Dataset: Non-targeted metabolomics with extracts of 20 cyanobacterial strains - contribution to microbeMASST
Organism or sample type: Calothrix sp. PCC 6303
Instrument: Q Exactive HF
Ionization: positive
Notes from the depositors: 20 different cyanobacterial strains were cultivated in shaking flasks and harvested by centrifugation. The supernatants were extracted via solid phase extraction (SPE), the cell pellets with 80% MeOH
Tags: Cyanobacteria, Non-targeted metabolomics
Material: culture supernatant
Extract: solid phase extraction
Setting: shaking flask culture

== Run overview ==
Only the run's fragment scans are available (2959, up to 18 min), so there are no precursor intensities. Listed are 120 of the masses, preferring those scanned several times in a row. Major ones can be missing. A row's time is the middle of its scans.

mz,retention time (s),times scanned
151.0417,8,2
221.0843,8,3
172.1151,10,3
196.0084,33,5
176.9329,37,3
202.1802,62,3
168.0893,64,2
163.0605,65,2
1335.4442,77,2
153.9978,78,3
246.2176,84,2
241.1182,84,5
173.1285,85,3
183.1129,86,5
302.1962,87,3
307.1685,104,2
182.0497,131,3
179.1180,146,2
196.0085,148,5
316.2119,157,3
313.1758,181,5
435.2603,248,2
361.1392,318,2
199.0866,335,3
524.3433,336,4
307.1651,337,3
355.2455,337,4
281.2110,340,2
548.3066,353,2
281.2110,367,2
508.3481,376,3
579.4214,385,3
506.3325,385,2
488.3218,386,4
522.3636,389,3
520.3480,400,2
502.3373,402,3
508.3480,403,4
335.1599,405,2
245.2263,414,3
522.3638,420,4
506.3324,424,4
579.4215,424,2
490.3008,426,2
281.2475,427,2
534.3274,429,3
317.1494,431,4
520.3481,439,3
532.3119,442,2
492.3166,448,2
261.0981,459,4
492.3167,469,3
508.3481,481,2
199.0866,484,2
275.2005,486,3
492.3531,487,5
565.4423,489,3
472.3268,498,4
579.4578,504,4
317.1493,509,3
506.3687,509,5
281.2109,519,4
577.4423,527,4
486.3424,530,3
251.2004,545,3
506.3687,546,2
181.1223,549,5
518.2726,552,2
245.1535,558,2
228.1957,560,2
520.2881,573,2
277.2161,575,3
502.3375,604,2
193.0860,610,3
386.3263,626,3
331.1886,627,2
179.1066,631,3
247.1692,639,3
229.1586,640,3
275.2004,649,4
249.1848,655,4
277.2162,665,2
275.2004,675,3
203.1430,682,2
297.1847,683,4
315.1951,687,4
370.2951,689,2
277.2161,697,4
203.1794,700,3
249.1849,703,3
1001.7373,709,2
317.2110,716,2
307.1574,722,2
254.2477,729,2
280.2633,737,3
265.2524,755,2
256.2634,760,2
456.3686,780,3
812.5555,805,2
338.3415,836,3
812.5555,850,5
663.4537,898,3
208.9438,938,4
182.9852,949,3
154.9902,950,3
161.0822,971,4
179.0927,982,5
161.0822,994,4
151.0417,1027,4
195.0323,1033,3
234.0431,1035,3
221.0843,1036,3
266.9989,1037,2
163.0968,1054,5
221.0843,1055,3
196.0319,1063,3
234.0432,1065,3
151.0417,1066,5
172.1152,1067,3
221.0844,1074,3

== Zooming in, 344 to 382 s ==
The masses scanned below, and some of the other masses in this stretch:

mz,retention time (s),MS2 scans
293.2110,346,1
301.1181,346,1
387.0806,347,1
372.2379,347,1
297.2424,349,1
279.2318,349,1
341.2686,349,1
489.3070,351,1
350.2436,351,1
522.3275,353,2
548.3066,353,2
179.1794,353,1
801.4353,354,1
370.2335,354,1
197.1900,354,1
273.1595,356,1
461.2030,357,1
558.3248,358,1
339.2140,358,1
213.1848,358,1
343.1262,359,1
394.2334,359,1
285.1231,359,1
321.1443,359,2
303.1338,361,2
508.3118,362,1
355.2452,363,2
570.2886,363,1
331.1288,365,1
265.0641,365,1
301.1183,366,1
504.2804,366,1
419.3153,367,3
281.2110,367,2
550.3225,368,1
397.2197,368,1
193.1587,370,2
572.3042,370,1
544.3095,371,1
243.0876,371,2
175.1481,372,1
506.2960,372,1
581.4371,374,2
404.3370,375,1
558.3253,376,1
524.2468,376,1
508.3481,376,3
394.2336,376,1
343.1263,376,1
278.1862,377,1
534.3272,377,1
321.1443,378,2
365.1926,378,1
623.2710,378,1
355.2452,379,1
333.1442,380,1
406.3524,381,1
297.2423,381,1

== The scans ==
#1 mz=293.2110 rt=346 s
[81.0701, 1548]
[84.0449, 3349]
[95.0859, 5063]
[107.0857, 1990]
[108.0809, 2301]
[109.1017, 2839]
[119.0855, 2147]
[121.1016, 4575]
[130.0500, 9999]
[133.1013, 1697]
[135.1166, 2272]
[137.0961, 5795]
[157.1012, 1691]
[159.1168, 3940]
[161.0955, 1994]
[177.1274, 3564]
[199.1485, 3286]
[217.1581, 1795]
Composition C18H29O3+; not identified further.
Fragment ions: 81.0701: C6H9+ | 95.0859: C7H11+ | 107.0857: C8H11+ | 109.1017: C8H13+ | 119.0855: C9H11+ | 121.1016: C9H13+ | 133.1013: C10H13+ | 135.1166: C10H15+ | 137.0961: C9H13O+ | 157.1012: C12H13+ | 159.1168: C12H15+ | 161.0955: C11H13O+ | 177.1274: C12H17O+ | 199.1485: C15H19+ | 217.1581: C15H21O+ (C3H8O2 lost)

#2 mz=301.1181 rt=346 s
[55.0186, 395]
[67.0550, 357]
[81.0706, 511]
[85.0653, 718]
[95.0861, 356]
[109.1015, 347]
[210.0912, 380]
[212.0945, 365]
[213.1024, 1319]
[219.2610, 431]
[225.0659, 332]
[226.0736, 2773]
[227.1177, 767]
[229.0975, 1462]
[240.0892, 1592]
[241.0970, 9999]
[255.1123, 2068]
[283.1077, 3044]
Likely formula C16H16N2O4 ([M+H]+, ion C16H17N2O4+).
Fragment ions: 81.0706: C6H9+ | 85.0653: C5H9O+ | 213.1024: C13H13N2O+ (C3H4O3 lost) | 226.0736: C13H10N2O2+• | 227.1177: C14H15N2O+ (C2H2O3 lost) | 229.0975: C13H13N2O2+ (C3H4O2 lost) | 240.0892: C14H12N2O2+• | 241.0970: C14H13N2O2+ (C2H4O2 lost) | 283.1077: C16H15N2O3+ (H2O lost)
Candidates for C16H16N2O4 [M+H]+, with the chance of each: C=CC1=C(C)C(=CC2=NC(=O)C(CCC(=O)O)=C2C)NC1=O, p=0.14 | something else, p=0.86

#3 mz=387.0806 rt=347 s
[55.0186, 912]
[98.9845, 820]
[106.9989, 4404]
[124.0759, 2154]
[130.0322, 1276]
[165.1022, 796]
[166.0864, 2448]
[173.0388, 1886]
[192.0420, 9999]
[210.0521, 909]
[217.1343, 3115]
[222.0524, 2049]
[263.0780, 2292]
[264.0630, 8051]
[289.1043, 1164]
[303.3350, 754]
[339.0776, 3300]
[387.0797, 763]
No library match. No confident formula. Neutral losses: CH4S to 339.0776, H3PO4 to 289.1043. Low-mass fragments fit 165.1022 C9H13N2O+, 124.0759 C7H10NO+.

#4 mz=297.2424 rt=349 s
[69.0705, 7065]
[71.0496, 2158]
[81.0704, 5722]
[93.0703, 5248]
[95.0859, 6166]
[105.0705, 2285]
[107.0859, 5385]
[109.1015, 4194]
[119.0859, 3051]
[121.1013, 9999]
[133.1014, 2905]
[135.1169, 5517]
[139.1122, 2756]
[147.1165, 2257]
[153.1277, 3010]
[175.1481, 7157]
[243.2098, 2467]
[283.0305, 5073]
Likely formula C18H32O3 ([M+H]+, ion C18H33O3+).
Fragment ions: 69.0705: C5H9+ | 71.0496: C4H7O+ | 81.0704: C6H9+ | 93.0703: C7H9+ | 95.0859: C7H11+ | 105.0705: C8H9+ | 107.0859: C8H11+ | 109.1015: C8H13+ | 119.0859: C9H11+ | 121.1013: C9H13+ | 133.1014: C10H13+ | 135.1169: C10H15+ | 139.1122: C9H15O+ | 147.1165: C11H15+ | 153.1277: C10H17O+

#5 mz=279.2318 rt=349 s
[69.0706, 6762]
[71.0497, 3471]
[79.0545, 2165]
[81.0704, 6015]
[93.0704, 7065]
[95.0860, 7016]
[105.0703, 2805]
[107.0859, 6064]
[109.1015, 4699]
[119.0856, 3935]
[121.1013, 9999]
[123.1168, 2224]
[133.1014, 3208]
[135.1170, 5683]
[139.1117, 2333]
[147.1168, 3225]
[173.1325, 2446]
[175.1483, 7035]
Elutes with scan 4, and the two masses fit one molecule, C18H32O3, as [M+H]+ there and [M+H-H2O]+ here. So this ion is probably C18H31O2+.
Fragment ions: 69.0706: C5H9+ | 71.0497: C4H7O+ | 79.0545: C6H7+ | 81.0704: C6H9+ | 93.0704: C7H9+ | 95.0860: C7H11+ | 105.0703: C8H9+ | 107.0859: C8H11+ | 109.1015: C8H13+ | 119.0856: C9H11+ | 121.1013: C9H13+ | 123.1168: C9H15+ | 133.1014: C10H13+ | 135.1170: C10H15+ | 139.1117: C9H15O+ | 147.1168: C11H15+ | 175.1483: C13H19+

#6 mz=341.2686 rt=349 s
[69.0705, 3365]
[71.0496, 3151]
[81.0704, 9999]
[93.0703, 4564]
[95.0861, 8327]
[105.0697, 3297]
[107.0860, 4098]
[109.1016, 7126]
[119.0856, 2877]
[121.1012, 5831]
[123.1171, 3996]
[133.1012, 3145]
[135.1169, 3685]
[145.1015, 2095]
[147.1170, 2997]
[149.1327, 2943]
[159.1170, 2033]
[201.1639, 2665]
Composition C20H37O4+; not identified further.
Fragment ions: 69.0705: C5H9+ | 71.0496: C4H7O+ | 81.0704: C6H9+ | 93.0703: C7H9+ | 95.0861: C7H11+ | 105.0697: C8H9+ | 107.0860: C8H11+ | 109.1016: C8H13+ | 119.0856: C9H11+ | 121.1012: C9H13+ | 123.1171: C9H15+ | 133.1012: C10H13+ | 135.1169: C10H15+ | 145.1015: C11H13+ | 147.1170: C11H15+ | 149.1327: C11H17+ | 159.1170: C12H15+

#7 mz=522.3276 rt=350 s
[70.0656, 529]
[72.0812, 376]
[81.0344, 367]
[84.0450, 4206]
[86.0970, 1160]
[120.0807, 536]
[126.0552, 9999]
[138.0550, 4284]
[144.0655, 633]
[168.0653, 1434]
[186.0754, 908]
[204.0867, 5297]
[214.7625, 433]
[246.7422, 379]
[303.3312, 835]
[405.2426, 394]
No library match. No confident formula. Low-mass fragments fit 144.0655 C6H10NO3+, 138.0550 C7H8NO2+, 126.0552 C6H8NO2+, 120.0807 C8H10N+, 86.0970 C5H12N+, 84.0450 C4H6NO+, 70.0656 C4H8N+. Often a marker: 84.0450 (glutamate or glutamine fragment); isomers are possible.

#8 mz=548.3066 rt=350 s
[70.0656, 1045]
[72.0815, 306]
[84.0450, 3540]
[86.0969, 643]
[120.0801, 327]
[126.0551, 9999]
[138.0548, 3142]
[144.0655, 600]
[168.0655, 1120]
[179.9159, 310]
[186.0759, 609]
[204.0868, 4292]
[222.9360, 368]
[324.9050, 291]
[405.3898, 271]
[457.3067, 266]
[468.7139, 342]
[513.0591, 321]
Composition C26H46NO11+; not identified further.
Fragment ions: 70.0656: C4H8N+ | 84.0450: C4H6NO+ | 86.0969: C5H12N+ | 126.0551: C6H8NO2+ | 138.0548: C7H8NO2+ | 144.0655: C6H10NO3+ | 168.0655: C8H10NO3+ | 186.0759: C8H12NO4+ | 204.0868: C8H14NO5+

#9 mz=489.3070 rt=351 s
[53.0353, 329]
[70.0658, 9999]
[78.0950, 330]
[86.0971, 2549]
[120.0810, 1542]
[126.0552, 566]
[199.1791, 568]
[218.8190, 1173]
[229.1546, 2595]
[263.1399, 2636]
Composition C26H41N4O5+; not identified further.
Fragment ions: 70.0658: C4H8N+ | 86.0971: C5H12N+ | 120.0810: C8H10N+ | 126.0552: C6H8NO2+ | 229.1546: C11H21N2O3+ | 263.1399: C14H19N2O3+

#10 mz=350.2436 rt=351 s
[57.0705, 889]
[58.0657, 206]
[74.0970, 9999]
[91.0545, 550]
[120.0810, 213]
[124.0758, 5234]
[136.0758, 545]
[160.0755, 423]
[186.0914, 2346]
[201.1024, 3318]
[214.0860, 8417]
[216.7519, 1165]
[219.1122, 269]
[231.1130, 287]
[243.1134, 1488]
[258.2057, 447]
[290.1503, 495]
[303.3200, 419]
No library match. No confident formula. Low-mass fragments fit 136.0758 C8H10NO+, 124.0758 C7H10NO+, 91.0545 C7H7+, 74.0970 C4H12N+.

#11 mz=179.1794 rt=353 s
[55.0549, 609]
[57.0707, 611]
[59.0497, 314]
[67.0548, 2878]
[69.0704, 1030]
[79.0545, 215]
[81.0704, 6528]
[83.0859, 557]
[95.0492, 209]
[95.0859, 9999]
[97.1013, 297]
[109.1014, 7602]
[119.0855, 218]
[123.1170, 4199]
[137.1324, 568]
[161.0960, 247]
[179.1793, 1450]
Composition C13H23+; not identified further.
Fragment ions: 55.0549: C4H7+ | 57.0707: C4H9+ | 67.0548: C5H7+ | 69.0704: C5H9+ | 81.0704: C6H9+ (C7H14 lost) | 83.0859: C6H11+ (C7H12 lost) | 95.0859: C7H11+ (C6H12 lost) | 109.1014: C8H13+ (C5H10 lost) | 123.1170: C9H15+ (C4H8 lost) | 137.1324: C10H17+ (C3H6 lost) | 179.1793: C13H23+ (precursor)

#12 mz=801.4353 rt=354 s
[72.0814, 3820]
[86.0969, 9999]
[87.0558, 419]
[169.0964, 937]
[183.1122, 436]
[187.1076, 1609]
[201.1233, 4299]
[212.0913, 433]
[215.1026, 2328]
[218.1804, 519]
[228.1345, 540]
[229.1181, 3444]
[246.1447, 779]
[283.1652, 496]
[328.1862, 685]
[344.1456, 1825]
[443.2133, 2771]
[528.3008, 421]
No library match. No confident formula. Low-mass fragments fit 86.0969 C5H12N+, 72.0814 C4H10N+. Often a marker: 86.0969 (leucine or isoleucine immonium); isomers are possible.

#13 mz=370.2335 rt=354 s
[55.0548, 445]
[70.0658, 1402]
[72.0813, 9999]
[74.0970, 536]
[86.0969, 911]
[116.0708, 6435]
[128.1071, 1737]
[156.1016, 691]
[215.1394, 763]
Likely formula C18H31N3O5 ([M+H]+, ion C18H32N3O5+).
Fragment ions: 55.0548: C4H7+ | 70.0658: C4H8N+ | 72.0813: C4H10N+ | 74.0970: C4H12N+ | 86.0969: C5H12N+ | 116.0708: C5H10NO2+ | 128.1071: C7H14NO+ | 156.1016: C8H14NO2+ | 215.1394: C10H19N2O3+

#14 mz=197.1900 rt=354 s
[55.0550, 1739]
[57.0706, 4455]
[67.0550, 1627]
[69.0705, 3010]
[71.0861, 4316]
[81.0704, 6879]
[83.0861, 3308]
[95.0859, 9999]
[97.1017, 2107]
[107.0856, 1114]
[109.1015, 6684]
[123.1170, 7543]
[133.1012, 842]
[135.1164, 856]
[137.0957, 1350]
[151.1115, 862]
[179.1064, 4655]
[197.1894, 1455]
Composition C13H25O+; not identified further.
Fragment ions: 55.0550: C4H7+ | 57.0706: C4H9+ | 67.0550: C5H7+ | 69.0705: C5H9+ | 71.0861: C5H11+ | 81.0704: C6H9+ | 83.0861: C6H11+ | 95.0859: C7H11+ | 97.1017: C7H13+ | 107.0856: C8H11+ | 109.1015: C8H13+ (C5H12O lost) | 123.1170: C9H15+ (C4H10O lost) | 135.1164: C10H15+ | 197.1894: C13H25O+ (precursor)

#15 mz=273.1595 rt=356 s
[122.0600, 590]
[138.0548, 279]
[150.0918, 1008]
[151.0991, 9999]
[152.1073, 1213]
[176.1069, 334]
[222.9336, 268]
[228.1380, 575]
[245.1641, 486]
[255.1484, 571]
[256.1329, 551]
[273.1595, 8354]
Likely formula C16H20N2O2 ([M+H]+, ion C16H21N2O2+).
Fragment ions: 122.0600: C7H8NO+ | 150.0918: C9H12NO+ | 151.0991: C9H13NO+• | 152.1073: C9H14NO+ | 228.1380: C15H18NO+ (CH3NO lost) | 256.1329: C16H18NO2+ (NH3 lost) | 273.1595: C16H21N2O2+ (precursor)

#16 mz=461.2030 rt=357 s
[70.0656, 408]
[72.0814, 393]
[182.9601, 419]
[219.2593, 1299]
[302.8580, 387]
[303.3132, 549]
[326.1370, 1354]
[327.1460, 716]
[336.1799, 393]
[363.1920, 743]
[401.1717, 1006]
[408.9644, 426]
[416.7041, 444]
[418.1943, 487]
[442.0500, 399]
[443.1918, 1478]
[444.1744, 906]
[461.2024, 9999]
Composition C22H29N4O7+; not identified further. A better scan would help confirm this.

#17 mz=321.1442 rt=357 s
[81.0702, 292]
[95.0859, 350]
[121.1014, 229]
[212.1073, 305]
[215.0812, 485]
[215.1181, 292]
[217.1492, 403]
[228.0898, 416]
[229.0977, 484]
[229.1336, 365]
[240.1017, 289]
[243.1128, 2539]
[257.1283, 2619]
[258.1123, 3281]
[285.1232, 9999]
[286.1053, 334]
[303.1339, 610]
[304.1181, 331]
Likely formula C16H20N2O5 ([M+H]+, ion C16H21N2O5+).
Fragment ions: 215.0812: C12H11N2O2+ | 229.0977: C13H13N2O2+ (C3H8O3 lost) | 243.1128: C14H15N2O2+ (C2H6O3 lost) | 257.1283: C15H17N2O2+ (CH2O2 + H2O lost) | 258.1123: C15H16NO3+ (CH5NO2 lost) | 285.1232: C16H17N2O3+ (2 H2O lost) | 303.1339: C16H19N2O4+ (H2O lost)

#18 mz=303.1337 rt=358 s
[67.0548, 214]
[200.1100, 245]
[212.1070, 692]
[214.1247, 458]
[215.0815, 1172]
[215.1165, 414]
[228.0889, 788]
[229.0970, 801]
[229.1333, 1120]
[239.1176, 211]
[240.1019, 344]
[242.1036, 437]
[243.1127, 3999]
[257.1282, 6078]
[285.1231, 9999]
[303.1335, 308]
Elutes with scan 17, and together they fit one molecule, C16H20N2O5, as [M+H]+ there and [M+H-H2O]+ here. The ion is then C16H19N2O4+.
Fragment ions: 212.1070: C14H14NO+ (C2H5NO3 lost) | 215.0815: C12H11N2O2+ (C4H8O2 lost) | 229.0970: C13H13N2O2+ (C3H6O2 lost) | 229.1333: C14H17N2O+ (C2H2O3 lost) | 243.1127: C14H15N2O2+ (C2H4O2 lost) | 257.1282: C15H17N2O2+ (CH2O2 lost) | 285.1231: C16H17N2O3+ (H2O lost) | 303.1335: C16H19N2O4+ (precursor)
Candidates for C16H18N2O4 [M+H]+, with the chance of each: C=CC1=C(C)C(=CC2=C(C)C(CCC(=O)O)C(=O)N2)NC1=O, p=0.26 | C=CC1=C(C)C(=O)NC1=CC1=C(C)C(CCC(=O)O)C(=O)N1, p=0.26 | something else, p=0.48

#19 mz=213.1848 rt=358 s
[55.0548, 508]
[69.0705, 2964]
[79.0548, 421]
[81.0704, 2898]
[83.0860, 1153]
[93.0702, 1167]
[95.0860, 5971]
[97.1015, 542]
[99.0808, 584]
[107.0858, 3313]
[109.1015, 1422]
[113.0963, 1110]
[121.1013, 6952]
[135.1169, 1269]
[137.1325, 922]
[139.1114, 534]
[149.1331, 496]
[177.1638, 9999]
Likely formula C13H24O2 ([M+H]+, ion C13H25O2+).
Fragment ions: 55.0548: C4H7+ | 69.0705: C5H9+ | 79.0548: C6H7+ | 81.0704: C6H9+ | 83.0860: C6H11+ | 93.0702: C7H9+ | 95.0860: C7H11+ | 97.1015: C7H13+ | 99.0808: C6H11O+ | 107.0858: C8H11+ | 109.1015: C8H13+ | 113.0963: C7H13O+ | 135.1169: C10H15+ | 137.1325: C10H17+ (C3H8O2 lost) | 139.1114: C9H15O+ (C4H10O lost) | 149.1331: C11H17+ | 177.1638: C13H21+ (2 H2O lost)

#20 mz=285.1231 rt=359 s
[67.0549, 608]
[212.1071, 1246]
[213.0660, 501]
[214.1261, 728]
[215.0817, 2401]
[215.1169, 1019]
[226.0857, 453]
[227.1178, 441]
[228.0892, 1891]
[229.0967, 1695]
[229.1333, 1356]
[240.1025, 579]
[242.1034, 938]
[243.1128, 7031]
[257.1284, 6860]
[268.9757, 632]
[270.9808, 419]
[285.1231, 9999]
Appears at about the same time as scan 17, and the two masses fit one molecule, C16H20N2O5, as [M+H]+ there and [M+H-2H2O]+ here. So this ion is probably C16H17N2O3+.
Fragment ions: 67.0549: C5H7+ | 212.1071: C14H14NO+ (C2H3NO2 lost) | 213.0660: C12H9N2O2+ (C4H8O lost) | 215.0817: C12H11N2O2+ (C4H6O lost) | 226.0857: C14H12NO2+ (C2H5NO lost) | 227.1178: C14H15N2O+ (C2H2O2 lost) | 228.0892: C13H12N2O2+• | 229.0967: C13H13N2O2+ (C3H4O lost) | 229.1333: C14H17N2O+ (C2O2 lost) | 240.1025: C15H14NO2+ (CH3NO lost) | 243.1128: C14H15N2O2+ (C2H2O lost) | 257.1284: C15H17N2O2+ (CO lost) | 285.1231: C16H17N2O3+ (precursor)

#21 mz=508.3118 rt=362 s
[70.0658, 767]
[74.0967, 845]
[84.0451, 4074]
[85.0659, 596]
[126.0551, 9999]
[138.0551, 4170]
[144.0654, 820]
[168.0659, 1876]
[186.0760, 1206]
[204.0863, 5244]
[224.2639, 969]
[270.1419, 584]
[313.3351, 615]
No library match. No confident formula. Low-mass fragments fit 168.0659 C8H10NO3+, 144.0654 C6H10NO3+, 138.0551 C7H8NO2+, 126.0551 C6H8NO2+, 74.0967 C4H12N+.

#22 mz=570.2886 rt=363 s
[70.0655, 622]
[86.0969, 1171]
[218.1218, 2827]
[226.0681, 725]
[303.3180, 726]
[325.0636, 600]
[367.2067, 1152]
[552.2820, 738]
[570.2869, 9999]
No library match. No confident formula. Low-mass fragments fit 86.0969 C5H12N+, 70.0655 C4H8N+. Often a marker: 86.0969 (leucine or isoleucine immonium), 70.0655 (proline immonium); isomers are possible.

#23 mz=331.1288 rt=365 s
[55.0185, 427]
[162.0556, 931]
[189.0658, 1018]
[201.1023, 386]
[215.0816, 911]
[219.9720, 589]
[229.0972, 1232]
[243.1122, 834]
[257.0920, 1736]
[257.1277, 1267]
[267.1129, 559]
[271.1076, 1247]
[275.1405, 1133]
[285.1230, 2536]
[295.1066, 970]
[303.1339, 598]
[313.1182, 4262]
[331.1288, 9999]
Composition C17H19N2O5+; not identified further.
Fragment ions: 55.0185: C3H3O+ | 162.0556: C9H8NO2+ | 189.0658: C10H9N2O2+ | 201.1023: C12H13N2O+ | 215.0816: C12H11N2O2+ | 229.0972: C13H13N2O2+ | 257.0920: C14H13N2O3+ (C3H6O2 lost) | 267.1129: C16H15N2O2+ (CH2O2 + H2O lost) | 271.1076: C15H15N2O3+ (C2H4O2 lost) | 275.1405: C15H19N2O3+ (C2O2 lost) | 285.1230: C16H17N2O3+ (CH2O2 lost) | 303.1339: C16H19N2O4+ (CO lost) | 313.1182: C17H17N2O4+ (H2O lost) | 331.1288: C17H19N2O5+ (precursor)

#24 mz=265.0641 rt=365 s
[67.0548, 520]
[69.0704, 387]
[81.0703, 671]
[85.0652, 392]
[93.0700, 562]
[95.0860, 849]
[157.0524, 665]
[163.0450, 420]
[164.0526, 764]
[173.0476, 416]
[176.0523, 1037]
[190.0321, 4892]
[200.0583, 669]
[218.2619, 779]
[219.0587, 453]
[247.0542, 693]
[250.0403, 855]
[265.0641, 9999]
Likely formula C12H12N2O3S ([M+H]+, ion C12H13N2O3S+).
Fragment ions: 67.0548: C5H7+ | 69.0704: C5H9+ | 81.0703: C6H9+ | 85.0652: C5H9O+ | 93.0700: C7H9+ | 157.0524: C10H7NO+• | 164.0526: C9H10NS+ | 176.0523: C10H10NS+ (C2H3NO3 lost) | 190.0321: C10H8NOS+ (C2H5NO2 lost) | 200.0583: C11H8N2O2+• | 219.0587: C11H11N2OS+ (CH2O2 lost) | 247.0542: C12H11N2O2S+ (H2O lost) | 250.0403: C11H10N2O3S+• | 265.0641: C12H13N2O3S+ (precursor)

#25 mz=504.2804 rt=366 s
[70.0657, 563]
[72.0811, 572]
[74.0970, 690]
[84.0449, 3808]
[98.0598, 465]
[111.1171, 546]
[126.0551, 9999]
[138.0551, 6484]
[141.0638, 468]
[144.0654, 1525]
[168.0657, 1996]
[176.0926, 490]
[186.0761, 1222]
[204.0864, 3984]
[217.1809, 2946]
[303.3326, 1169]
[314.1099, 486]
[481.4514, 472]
Best ion formula, uncertain: C24H42NO10+.
Fragment ions: 70.0657: C4H8N+ | 72.0811: C4H10N+ | 74.0970: C4H12N+ | 84.0449: C4H6NO+ | 98.0598: C5H8NO+ | 111.1171: C8H15+ | 126.0551: C6H8NO2+ | 138.0551: C7H8NO2+ | 144.0654: C6H10NO3+ | 168.0657: C8H10NO3+ | 176.0926: C7H14NO4+ | 186.0761: C8H12NO4+ | 204.0864: C8H14NO5+ | 217.1809: C12H25O3+

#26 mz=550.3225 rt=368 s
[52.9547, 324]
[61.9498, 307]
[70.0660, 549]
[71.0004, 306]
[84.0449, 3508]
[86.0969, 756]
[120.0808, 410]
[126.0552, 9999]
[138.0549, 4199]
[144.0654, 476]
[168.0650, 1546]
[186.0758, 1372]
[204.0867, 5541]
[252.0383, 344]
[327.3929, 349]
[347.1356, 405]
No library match. No confident formula. Low-mass fragments fit 138.0549 C7H8NO2+, 126.0552 C6H8NO2+, 86.0969 C5H12N+, 84.0449 C4H6NO+. Often a marker: 84.0449 (glutamate or glutamine fragment); isomers are possible.

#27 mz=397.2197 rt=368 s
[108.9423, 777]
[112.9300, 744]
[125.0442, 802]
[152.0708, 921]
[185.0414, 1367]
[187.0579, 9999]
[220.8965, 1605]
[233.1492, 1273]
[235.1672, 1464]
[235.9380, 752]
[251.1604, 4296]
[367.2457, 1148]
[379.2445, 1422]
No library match. No confident formula. Neutral losses: C6H10O5 to 235.1672. Low-mass fragments fit 152.0708 C8H10NO2+.

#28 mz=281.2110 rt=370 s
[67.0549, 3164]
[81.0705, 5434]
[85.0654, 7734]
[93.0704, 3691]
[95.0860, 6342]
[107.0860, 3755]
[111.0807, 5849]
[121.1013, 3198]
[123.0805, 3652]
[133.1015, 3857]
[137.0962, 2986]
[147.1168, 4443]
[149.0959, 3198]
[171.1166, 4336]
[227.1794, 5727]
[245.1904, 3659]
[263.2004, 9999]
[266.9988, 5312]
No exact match. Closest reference: FA 18:2;O3 ([M+H-2H2O]+ 293.2111), shifted by -12.0000 (-C). Ion formula C17H29O3+. The link is tentative.
Fragment ions: 67.0549: C5H7+ | 81.0705: C6H9+ | 85.0654: C5H9O+ | 93.0704: C7H9+ | 95.0860: C7H11+ | 107.0860: C8H11+ | 111.0807: C7H11O+ | 121.1013: C9H13+ | 123.0805: C8H11O+ | 133.1015: C10H13+ | 137.0962: C9H13O+ | 147.1168: C11H15+ | 149.0959: C10H13O+ | 227.1794: C17H23+ (3 H2O lost) | 245.1904: C17H25O+ (2 H2O lost) | 263.2004: C17H27O2+ (H2O lost)

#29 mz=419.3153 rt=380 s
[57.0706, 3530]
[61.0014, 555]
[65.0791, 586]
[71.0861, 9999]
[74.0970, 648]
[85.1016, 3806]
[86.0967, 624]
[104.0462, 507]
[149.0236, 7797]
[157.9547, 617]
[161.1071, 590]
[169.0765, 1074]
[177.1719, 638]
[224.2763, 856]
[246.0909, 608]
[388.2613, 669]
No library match. Candidate ion formulas, none certain: C26H43O4+, score 0.75. Top candidate: [M+H]+ of C26H42O4. If C26H43O4+: fragments: 149.0236 C8H5O3+, 85.1016 C6H13+, 71.0861 C5H11+, 57.0706 C4H9+.

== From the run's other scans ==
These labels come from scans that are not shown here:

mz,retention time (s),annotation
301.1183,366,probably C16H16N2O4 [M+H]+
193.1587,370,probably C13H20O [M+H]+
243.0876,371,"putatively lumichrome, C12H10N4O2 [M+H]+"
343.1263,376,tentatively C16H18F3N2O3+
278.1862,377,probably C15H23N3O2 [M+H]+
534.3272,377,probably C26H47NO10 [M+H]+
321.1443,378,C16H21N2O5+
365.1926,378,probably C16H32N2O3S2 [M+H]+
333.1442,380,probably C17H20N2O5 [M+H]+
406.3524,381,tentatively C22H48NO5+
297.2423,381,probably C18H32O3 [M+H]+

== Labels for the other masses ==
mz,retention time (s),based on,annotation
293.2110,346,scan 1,C18H29O3+
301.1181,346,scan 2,probably C16H16N2O4 [M+H]+
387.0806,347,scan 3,unknown
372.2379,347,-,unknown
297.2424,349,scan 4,probably C18H32O3 [M+H]+
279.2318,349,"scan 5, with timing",probably [M+H-H2O]+ of the molecule that gives 297.2424 (C18H32O3)
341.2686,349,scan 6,C20H37O4+
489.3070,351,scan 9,C26H41N4O5+
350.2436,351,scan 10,unknown
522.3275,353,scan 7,unknown
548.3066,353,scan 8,C26H46NO11+
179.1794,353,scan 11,C13H23+
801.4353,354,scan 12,unknown
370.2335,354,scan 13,probably C18H31N3O5 [M+H]+
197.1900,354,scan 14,C13H25O+
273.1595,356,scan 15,probably C16H20N2O2 [M+H]+
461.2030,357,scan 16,probably C22H29N4O7+
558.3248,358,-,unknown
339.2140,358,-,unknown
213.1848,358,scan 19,probably C13H24O2 [M+H]+
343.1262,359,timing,probably [M+Na]+ of the molecule that gives 321.1443 (C16H20N2O5)
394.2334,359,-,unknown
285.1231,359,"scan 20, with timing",probably [M+H-2H2O]+ of the molecule that gives 321.1443 (C16H20N2O5)
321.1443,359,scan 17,probably C16H20N2O5 [M+H]+
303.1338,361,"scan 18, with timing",probably [M+H-H2O]+ of the molecule that gives 321.1443 (C16H20N2O5)
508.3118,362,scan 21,unknown
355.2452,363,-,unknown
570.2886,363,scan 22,unknown
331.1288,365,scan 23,C17H19N2O5+
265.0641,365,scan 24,probably C12H12N2O3S [M+H]+
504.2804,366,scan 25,tentatively C24H42NO10+
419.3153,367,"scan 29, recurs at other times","unknown (perhaps background, or a peak's tail)"
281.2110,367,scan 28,C17H29O3+
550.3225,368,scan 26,unknown
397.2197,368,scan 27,unknown
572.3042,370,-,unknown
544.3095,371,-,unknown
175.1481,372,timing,probably [M+H-H2O]+ of the molecule that gives 193.1587 (C13H20O)
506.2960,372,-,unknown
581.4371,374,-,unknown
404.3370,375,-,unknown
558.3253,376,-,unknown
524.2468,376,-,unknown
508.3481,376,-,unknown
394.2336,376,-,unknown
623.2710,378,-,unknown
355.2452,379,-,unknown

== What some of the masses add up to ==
- At 349 s, 2 masses probably come from one molecule, C18H32O3: 297.2424 [M+H]+ and 279.2318 [M+H-H2O]+.
- At 359 s, 4 masses probably come from one molecule, C16H20N2O5: 321.1443 [M+H]+, 343.1262 [M+Na]+, 303.1338 [M+H-H2O]+ and 285.1231 [M+H-2H2O]+.
- At 370 s, 2 masses probably come from one molecule, C13H20O: 193.1587 [M+H]+ and 175.1481 [M+H-H2O]+.